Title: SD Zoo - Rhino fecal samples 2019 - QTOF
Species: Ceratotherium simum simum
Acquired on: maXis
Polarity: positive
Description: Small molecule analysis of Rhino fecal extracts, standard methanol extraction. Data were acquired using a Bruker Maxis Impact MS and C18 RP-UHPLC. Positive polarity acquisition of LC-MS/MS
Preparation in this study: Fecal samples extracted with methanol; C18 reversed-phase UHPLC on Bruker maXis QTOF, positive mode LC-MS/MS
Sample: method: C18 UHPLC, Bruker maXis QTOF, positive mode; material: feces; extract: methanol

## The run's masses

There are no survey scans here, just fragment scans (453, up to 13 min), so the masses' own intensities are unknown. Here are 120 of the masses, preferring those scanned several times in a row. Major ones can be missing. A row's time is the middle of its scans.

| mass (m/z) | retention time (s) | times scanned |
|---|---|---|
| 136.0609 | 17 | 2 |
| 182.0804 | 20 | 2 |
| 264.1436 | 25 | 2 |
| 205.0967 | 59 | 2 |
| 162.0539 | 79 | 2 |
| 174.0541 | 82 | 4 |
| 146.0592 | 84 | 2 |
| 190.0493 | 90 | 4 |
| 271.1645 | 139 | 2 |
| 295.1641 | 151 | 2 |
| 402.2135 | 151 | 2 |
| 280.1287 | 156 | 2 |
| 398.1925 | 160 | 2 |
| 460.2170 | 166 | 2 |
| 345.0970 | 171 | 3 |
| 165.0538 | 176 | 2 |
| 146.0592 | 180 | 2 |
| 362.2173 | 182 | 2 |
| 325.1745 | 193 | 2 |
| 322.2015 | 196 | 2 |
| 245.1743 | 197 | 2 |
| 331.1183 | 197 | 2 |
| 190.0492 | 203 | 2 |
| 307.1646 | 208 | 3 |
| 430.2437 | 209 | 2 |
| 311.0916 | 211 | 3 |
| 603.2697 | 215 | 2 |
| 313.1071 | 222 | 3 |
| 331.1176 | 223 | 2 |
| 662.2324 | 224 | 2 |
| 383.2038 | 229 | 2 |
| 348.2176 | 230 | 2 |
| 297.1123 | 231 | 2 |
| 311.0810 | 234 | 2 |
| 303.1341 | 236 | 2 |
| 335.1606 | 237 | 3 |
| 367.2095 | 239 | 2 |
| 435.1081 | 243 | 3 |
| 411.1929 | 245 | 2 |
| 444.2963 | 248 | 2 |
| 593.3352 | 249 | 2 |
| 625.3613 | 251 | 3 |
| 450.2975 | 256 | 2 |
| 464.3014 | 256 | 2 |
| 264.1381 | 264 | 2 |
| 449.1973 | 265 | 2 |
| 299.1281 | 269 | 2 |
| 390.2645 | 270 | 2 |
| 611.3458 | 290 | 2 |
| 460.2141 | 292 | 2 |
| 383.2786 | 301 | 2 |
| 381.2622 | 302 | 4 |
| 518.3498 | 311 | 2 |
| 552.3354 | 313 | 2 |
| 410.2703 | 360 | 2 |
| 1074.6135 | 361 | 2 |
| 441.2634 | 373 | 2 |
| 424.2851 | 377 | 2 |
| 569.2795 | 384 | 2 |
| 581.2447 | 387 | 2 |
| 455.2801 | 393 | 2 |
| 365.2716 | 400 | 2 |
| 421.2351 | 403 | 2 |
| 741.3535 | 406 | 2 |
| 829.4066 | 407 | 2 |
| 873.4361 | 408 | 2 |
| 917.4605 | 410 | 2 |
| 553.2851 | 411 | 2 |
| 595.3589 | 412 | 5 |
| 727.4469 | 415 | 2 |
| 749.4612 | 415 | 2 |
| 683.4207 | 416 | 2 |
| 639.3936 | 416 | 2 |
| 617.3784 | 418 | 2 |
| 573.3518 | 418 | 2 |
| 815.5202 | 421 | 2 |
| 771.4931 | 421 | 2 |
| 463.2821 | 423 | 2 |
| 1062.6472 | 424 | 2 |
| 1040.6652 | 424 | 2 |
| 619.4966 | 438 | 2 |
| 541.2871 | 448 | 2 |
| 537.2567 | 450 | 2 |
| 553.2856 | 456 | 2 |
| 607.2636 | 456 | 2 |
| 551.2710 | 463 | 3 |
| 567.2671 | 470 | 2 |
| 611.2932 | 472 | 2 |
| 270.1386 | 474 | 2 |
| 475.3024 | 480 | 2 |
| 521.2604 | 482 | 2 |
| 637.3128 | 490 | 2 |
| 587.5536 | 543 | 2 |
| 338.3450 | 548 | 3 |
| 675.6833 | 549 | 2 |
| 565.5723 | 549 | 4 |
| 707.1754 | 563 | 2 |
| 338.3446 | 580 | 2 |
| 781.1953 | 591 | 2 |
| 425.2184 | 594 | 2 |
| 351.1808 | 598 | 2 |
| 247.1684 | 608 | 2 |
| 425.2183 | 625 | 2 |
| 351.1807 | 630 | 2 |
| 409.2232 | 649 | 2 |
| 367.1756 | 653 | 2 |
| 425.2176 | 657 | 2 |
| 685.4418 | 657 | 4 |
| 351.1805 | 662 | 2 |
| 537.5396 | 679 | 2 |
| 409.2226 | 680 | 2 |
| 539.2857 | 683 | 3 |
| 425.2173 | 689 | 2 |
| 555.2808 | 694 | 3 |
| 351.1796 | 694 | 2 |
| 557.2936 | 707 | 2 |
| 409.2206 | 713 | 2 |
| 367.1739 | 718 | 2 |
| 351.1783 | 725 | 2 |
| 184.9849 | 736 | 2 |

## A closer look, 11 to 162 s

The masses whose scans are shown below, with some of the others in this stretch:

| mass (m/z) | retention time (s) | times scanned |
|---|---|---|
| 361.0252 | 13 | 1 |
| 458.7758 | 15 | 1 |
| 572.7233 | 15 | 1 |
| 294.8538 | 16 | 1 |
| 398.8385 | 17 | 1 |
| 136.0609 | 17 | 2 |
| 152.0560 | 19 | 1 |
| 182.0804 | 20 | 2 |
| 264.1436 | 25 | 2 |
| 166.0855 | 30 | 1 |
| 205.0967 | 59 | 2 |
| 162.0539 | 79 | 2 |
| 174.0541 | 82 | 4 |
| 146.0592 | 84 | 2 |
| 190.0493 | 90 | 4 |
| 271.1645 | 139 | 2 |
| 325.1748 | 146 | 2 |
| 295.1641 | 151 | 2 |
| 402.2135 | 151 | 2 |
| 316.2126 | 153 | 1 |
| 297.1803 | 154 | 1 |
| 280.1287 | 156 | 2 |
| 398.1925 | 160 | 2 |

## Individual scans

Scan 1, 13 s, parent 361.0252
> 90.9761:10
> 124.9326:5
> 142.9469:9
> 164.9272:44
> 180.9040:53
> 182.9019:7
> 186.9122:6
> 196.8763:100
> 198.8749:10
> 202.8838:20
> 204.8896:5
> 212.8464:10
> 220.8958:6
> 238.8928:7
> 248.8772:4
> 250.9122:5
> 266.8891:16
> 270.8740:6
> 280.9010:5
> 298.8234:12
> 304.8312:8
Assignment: Likely inorganic or metal-containing ion.

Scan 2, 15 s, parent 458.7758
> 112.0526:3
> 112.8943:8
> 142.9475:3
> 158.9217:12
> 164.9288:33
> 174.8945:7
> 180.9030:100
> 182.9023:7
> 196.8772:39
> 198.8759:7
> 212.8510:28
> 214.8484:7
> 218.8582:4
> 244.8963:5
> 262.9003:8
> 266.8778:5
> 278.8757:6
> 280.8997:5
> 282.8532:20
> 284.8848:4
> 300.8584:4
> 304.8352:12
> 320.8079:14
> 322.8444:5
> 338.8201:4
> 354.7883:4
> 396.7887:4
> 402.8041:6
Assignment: Likely inorganic or metal-containing ion.

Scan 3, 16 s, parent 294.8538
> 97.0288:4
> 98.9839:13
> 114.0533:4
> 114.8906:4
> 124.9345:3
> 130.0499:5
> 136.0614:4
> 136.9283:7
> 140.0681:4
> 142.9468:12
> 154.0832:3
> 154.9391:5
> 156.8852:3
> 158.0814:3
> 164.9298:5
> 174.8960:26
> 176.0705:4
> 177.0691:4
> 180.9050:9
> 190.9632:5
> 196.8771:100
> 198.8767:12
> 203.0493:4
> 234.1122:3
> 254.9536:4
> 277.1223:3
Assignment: Likely inorganic or metal-containing ion. This scan alone may not settle the call.

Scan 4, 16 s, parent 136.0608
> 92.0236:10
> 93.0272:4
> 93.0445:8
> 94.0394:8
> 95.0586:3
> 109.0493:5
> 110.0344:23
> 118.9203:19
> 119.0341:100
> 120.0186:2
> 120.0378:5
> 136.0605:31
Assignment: The ion is C5H6N5+. Class: Imidazopyrimidines.
Fragment ions: m/z 92.0236 C4H2N3+ (loss of CH4N2); m/z 94.0394 C4H4N3+ (loss of CH2N2); m/z 109.0493 C4H5N4+ (loss of HCN); m/z 119.0341 C5H3N4+ (loss of NH3); m/z 136.0605 precursor

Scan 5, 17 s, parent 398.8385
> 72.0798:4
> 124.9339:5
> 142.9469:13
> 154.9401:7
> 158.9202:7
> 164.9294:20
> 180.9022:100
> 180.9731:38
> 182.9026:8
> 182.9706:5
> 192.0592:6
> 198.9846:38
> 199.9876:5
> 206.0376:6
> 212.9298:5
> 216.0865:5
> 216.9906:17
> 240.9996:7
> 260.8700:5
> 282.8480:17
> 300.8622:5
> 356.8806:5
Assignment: Likely inorganic or metal-containing ion.

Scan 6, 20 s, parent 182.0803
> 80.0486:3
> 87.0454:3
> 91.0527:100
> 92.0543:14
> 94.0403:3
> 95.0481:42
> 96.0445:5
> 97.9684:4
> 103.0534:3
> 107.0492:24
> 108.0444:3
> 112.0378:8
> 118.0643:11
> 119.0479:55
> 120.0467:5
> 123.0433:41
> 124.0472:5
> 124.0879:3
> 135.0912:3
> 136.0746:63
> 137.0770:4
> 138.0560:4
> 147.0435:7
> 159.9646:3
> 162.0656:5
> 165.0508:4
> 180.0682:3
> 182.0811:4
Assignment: Tyrosine, C9H11NO3, [M+H]+, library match (level 2). SMILES NC(Cc1ccc(O)cc1)C(=O)O. (Organic acids and derivatives / Carboxylic acids and derivatives).
Fragment ions: m/z 91.0527 C7H7+ benzyl/tropylium; m/z 95.0481 C6H7O+ from *c1ccc(O)cc1; m/z 103.0534 C8H7+ (loss of CH5NO3); m/z 107.0492 C7H7O+ hydroxybenzyl; m/z 118.0643 C8H8N+ (loss of CH2O2 + H2O); m/z 119.0479 C8H7O+ (loss of CH5NO2); m/z 123.0433 C7H7O2+ (loss of C2H5NO); m/z 136.0746 C8H10NO+ tyrosine immonium; m/z 147.0435 C9H7O2+ (loss of H2O + NH3); m/z 182.0811 precursor

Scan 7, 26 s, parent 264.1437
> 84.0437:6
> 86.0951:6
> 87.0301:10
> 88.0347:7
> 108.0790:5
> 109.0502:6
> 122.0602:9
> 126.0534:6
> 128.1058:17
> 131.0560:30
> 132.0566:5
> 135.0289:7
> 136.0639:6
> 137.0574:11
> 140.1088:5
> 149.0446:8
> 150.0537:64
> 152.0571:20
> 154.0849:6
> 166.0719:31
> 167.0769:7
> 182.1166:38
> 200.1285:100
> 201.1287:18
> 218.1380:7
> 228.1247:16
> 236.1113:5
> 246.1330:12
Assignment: Likely formula C11H21NO6 ([M+H]+, ion C11H22NO6+). Class: Carboxylic acids and derivatives.
Fragment ions: m/z 84.0437 C4H6NO+; m/z 86.0951 C5H12N+; m/z 108.0790 C7H10N+; m/z 109.0502 C3H9O4+; m/z 122.0602 C7H8NO+; m/z 126.0534 C6H8NO2+; m/z 128.1058 C7H14NO+; m/z 135.0289 C4H7O5+; m/z 137.0574 C8H9O2+; m/z 149.0446 C5H9O5+; m/z 150.0537 C8H8NO2+; m/z 154.0849 C8H12NO2+; m/z 182.1166 C10H16NO2+; m/z 200.1285 C10H18NO3+ (loss of CH2O2 + H2O); m/z 218.1380 C10H20NO4+ (loss of CH2O2); m/z 236.1113 C9H18NO6+ (loss of C2H4); m/z 246.1330 C11H20NO5+ (loss of H2O)
Chance of each structure for C11H21NO6 [M+H]+: 12% CC(C)CC(NCC(=O)C(O)C(O)CO)C(=O)O; 11% CC(C)CC(NCC1(O)OCC(O)C1O)C(=O)O (in silico); 77% other

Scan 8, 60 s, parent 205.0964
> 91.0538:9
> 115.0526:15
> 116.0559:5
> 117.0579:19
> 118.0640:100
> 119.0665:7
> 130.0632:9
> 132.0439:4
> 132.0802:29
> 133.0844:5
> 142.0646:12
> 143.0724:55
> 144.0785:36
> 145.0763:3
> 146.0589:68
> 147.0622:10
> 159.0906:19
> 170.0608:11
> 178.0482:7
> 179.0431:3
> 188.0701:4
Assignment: C11H12N2O2, seen as [M+H]+. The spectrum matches Tryptophan, NC(Cc1c[nH]c2ccccc12)C(=O)O (MSI level 2). Class: Organoheterocyclic compounds > Indoles and derivatives.
Fragment ions: m/z 91.0538 C7H7+; m/z 115.0526 C9H7+ (loss of C2H6N2O2); m/z 118.0640 C8H8N+ from *c1c[nH]c2ccccc12; m/z 130.0632 C9H8N+ indolylmethyl (quinolinium); m/z 132.0802 C9H10N+ from *Cc1c[nH]c2ccccc12; m/z 142.0646 C10H8N+ (loss of CH5NO2); m/z 144.0785 C10H10N+ (loss of CH3NO2); m/z 146.0589 C9H8NO+ (loss of C2H5NO); m/z 159.0906 C10H11N2+ tryptophan immonium; m/z 170.0608 C11H8NO+ (loss of H2O + NH3); m/z 188.0701 C11H10NO2+ (loss of NH3)

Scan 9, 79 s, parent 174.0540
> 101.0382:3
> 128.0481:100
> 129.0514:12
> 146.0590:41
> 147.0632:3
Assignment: The ion is C10H8NO2+. Class: Indoles and derivatives.
Fragment ions: m/z 128.0481 C9H6N+ (loss of CH2O2); m/z 146.0590 C9H8NO+ (loss of CO)

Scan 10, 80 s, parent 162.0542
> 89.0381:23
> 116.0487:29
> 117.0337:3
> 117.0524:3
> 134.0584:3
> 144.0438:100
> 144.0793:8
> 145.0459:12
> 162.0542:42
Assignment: Likely formula C9H7NO2 ([M+H]+, ion C9H8NO2+).
Fragment ions: m/z 89.0381 C7H5+ (loss of C2H3NO2); m/z 116.0487 C8H6N+ (loss of CH2O2); m/z 144.0438 C9H6NO+ (loss of H2O); m/z 162.0542 precursor
Chance of each structure for C9H7NO2 [M+H]+: 19% 2,4-Quinolinediol, Oc1cc(O)c2ccccc2n1; 6% 2,8-Quinolinediol, O=c1ccc2cccc(O)c2[nH]1; 4% quinoline-2,6-diol, Oc1ccc2nc(O)ccc2c1; 4% 7-hydroxy-1H-quinolin-2-one, O=c1ccc2ccc(O)cc2[nH]1; 67% other

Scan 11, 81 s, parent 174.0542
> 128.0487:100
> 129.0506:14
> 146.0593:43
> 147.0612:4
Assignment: The ion is C10H8NO2+. Class: Indoles and derivatives.
Fragment ions: m/z 128.0487 C9H6N+ (loss of CH2O2); m/z 146.0593 C9H8NO+ (loss of CO)

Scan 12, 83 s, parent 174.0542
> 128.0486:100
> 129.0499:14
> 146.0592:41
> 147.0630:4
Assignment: The ion is C10H8NO2+. Class: Indoles and derivatives.
Fragment ions: m/z 128.0486 C9H6N+ (loss of CH2O2); m/z 146.0592 C9H8NO+ (loss of CO)

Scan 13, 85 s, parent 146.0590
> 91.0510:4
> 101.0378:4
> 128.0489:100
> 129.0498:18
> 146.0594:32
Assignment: The ion is C9H8NO+. Class: Isoquinolines and derivatives. May be an in-source fragment.
Fragment ions: m/z 128.0489 C9H6N+ (loss of H2O); m/z 146.0594 precursor

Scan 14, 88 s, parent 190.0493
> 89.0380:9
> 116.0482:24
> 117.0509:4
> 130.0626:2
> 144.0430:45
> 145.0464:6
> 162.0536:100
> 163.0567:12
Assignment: [M+H]+ of C10H7NO3; a weak lead is Kynurenic acid, O=C(O)c1cc(=O)c2ccccc2[nH]1 or something close to it. Class: Quinolines and derivatives.
Fragment ions: m/z 89.0380 C7H5+; m/z 116.0482 C8H6N+ (loss of C2H2O3); m/z 144.0430 C9H6NO+ (loss of CH2O2); m/z 162.0536 C9H8NO2+ (loss of CO)
Chance of each structure for C10H7NO3 [M+H]+: 40% Kynurenic acid, O=C(O)c1cc(=O)c2ccccc2[nH]1; 5% 8-hydroxy-2-quinolinecarboxylic acid, O=C(O)c1ccc2cccc(O)c2n1; 55% other

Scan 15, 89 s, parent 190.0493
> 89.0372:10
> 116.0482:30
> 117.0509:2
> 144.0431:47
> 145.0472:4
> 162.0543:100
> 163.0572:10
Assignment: Kynurenic acid, C10H7NO3, [M+H]+, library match (level 2). SMILES O=C(O)c1cc(O)c2ccccc2n1 The isomer 1-oxo-1,2-dihydroisoquinoline-3-carboxylic acid (O=C(O)c1cc2ccccc2c(=O)[nH]1) fits about as well. (Organoheterocyclic compounds / Quinolines and derivatives).
Fragment ions: m/z 89.0372 C7H5+; m/z 116.0482 C8H6N+ (loss of C2H2O3); m/z 144.0431 C9H6NO+ (loss of CH2O2); m/z 162.0543 C9H8NO2+ (loss of CO)

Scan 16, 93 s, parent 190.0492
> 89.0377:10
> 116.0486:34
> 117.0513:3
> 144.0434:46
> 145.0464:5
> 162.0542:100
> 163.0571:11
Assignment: [M+H]+ of C10H7NO3; a weak lead is Kynurenic acid, O=C(O)c1cc(=O)c2ccccc2[nH]1 or something close to it. Class: Quinolines and derivatives.
Fragment ions: m/z 89.0377 C7H5+; m/z 116.0486 C8H6N+ (loss of C2H2O3); m/z 144.0434 C9H6NO+ (loss of CH2O2); m/z 162.0542 C9H8NO2+ (loss of CO)
Chance of each structure for C10H7NO3 [M+H]+: 40% Kynurenic acid, O=C(O)c1cc(=O)c2ccccc2[nH]1; 5% 8-hydroxy-2-quinolinecarboxylic acid, O=C(O)c1ccc2cccc(O)c2n1; 55% other

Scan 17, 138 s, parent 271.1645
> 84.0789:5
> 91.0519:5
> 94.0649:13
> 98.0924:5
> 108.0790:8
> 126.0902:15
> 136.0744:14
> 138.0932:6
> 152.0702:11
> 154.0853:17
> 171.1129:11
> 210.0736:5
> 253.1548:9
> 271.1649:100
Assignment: Likely formula C13H22N2O4 ([M+H]+, ion C13H23N2O4+).
Fragment ions: m/z 84.0789 C5H10N+; m/z 91.0519 C7H7+; m/z 94.0649 C6H8N+; m/z 108.0790 C7H10N+; m/z 126.0902 C7H12NO+; m/z 136.0744 C8H10NO+; m/z 152.0702 C8H10NO2+; m/z 154.0853 C8H12NO2+; m/z 171.1129 C8H15N2O2+; m/z 253.1548 C13H21N2O3+ (loss of H2O); m/z 271.1649 precursor
Chance of each structure for C13H22N2O4 [M+H]+: 10% O=C(O)CCCCN=CCC=NCCCCC(=O)O (in silico); 90% other

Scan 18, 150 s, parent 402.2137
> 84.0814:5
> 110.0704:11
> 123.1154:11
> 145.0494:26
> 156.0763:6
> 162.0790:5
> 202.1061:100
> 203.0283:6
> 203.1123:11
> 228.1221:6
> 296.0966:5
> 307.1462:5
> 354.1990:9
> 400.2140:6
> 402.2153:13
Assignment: Likely formula C19H31NO8 ([M+H]+, ion C19H32NO8+). Class: Carboxylic acids and derivatives.
Fragment ions: m/z 84.0814 C5H10N+; m/z 123.1154 C9H15+; m/z 145.0494 C6H9O4+; m/z 202.1061 C9H16NO4+; m/z 228.1221 C11H18NO4+
Chance of each structure for C19H31NO8 [M+H]+: 22% CC1(C)CC(OC(=O)CCC(=O)O)CC(C)(C)N1CCOC(=O)CCC(=O)O (in silico); 78% other

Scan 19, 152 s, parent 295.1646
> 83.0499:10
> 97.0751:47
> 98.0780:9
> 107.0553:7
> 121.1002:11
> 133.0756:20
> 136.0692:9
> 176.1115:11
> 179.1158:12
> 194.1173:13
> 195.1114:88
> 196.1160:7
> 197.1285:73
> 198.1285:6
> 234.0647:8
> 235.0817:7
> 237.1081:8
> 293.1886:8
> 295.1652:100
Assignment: Tentative composition C15H23N2O4+. This scan alone may not settle the call.
Fragment ions: m/z 83.0499 C5H7O+; m/z 97.0751 C5H9N2+; m/z 121.1002 C9H13+; m/z 133.0756 C8H9N2+; m/z 179.1158 C10H15N2O+; m/z 194.1173 C11H16NO2+; m/z 195.1114 C10H15N2O2+; m/z 197.1285 C10H17N2O2+ (loss of C5H6O2); m/z 198.1285 C14H16N+; m/z 237.1081 C13H17O4+ (loss of C2H6N2); m/z 295.1652 precursor

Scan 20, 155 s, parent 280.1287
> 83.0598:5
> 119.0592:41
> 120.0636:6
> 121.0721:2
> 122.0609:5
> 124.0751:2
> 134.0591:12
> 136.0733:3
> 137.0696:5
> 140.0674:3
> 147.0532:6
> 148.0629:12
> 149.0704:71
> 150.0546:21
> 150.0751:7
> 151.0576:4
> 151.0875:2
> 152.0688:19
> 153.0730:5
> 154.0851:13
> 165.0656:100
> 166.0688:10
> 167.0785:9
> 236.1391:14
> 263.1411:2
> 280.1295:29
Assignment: The ion is C13H18N3O4+.
Fragment ions: m/z 83.0598 C4H7N2+; m/z 119.0592 C7H7N2+; m/z 122.0609 C7H8NO+; m/z 134.0591 C8H8NO+; m/z 137.0696 C7H9N2O+; m/z 147.0532 C8H7N2O+; m/z 149.0704 C8H9N2O+; m/z 150.0546 C8H8NO2+; m/z 152.0688 C8H10NO2+; m/z 154.0851 C8H12NO2+; m/z 165.0656 C8H9N2O2+; m/z 167.0785 C8H11N2O2+; m/z 236.1391 C12H18N3O2+ (loss of CO2); m/z 280.1295 precursor
Chance of each structure for C13H17N3O4 [M+H]+: 12% Cc1ncc(CO)c(C=NN2CCCC2C(=O)O)c1O (in silico); 88% other

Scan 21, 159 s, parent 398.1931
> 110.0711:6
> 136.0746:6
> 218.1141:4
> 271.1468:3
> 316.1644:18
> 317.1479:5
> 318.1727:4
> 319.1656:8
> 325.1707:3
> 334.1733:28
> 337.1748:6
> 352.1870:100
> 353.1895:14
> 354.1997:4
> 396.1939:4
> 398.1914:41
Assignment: Tentative composition C18H28N3O7+.
Fragment ions: m/z 110.0711 C5H8N3+; m/z 136.0746 C8H10NO+; m/z 316.1644 C17H22N3O3+; m/z 317.1479 C17H21N2O4+; m/z 319.1656 C17H23N2O4+ (loss of CH5NO3); m/z 334.1733 C17H24N3O4+ (loss of CH2O2 + H2O); m/z 337.1748 C17H25N2O5+ (loss of CH3NO2); m/z 352.1870 C17H26N3O5+ (loss of CH2O2); m/z 354.1997 C17H28N3O5+ (loss of CO2); m/z 398.1914 precursor

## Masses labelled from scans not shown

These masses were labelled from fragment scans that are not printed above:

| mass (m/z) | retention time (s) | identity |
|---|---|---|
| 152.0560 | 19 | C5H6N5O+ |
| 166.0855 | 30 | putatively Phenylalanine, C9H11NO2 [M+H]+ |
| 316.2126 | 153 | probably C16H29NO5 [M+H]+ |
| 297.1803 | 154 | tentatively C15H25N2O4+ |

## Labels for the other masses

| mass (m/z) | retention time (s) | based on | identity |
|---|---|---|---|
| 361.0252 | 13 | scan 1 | probably an inorganic or metal-containing ion |
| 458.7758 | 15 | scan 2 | probably an inorganic or metal-containing ion |
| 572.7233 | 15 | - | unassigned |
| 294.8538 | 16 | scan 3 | probably an inorganic or metal-containing ion |
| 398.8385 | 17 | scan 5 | probably an inorganic or metal-containing ion |
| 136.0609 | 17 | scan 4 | C5H6N5+ |
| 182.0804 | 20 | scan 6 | putatively Tyrosine, C9H11NO3 [M+H]+ |
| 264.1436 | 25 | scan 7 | probably C11H21NO6 [M+H]+ |
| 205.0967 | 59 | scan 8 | putatively Tryptophan, C11H12N2O2 [M+H]+ |
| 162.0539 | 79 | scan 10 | probably C9H7NO2 [M+H]+ |
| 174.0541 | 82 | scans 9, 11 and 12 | C10H8NO2+ |
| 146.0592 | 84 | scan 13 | C9H8NO+ |
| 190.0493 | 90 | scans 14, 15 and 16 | putatively Kynurenic acid or an isomer, C10H7NO3 [M+H]+ |
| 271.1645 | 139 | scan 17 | probably C13H22N2O4 [M+H]+ |
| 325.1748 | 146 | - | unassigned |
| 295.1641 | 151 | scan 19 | tentatively C15H23N2O4+ |
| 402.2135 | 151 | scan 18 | probably C19H31NO8 [M+H]+ |
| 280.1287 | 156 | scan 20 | C13H18N3O4+ |
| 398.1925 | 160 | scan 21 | tentatively C18H28N3O7+ |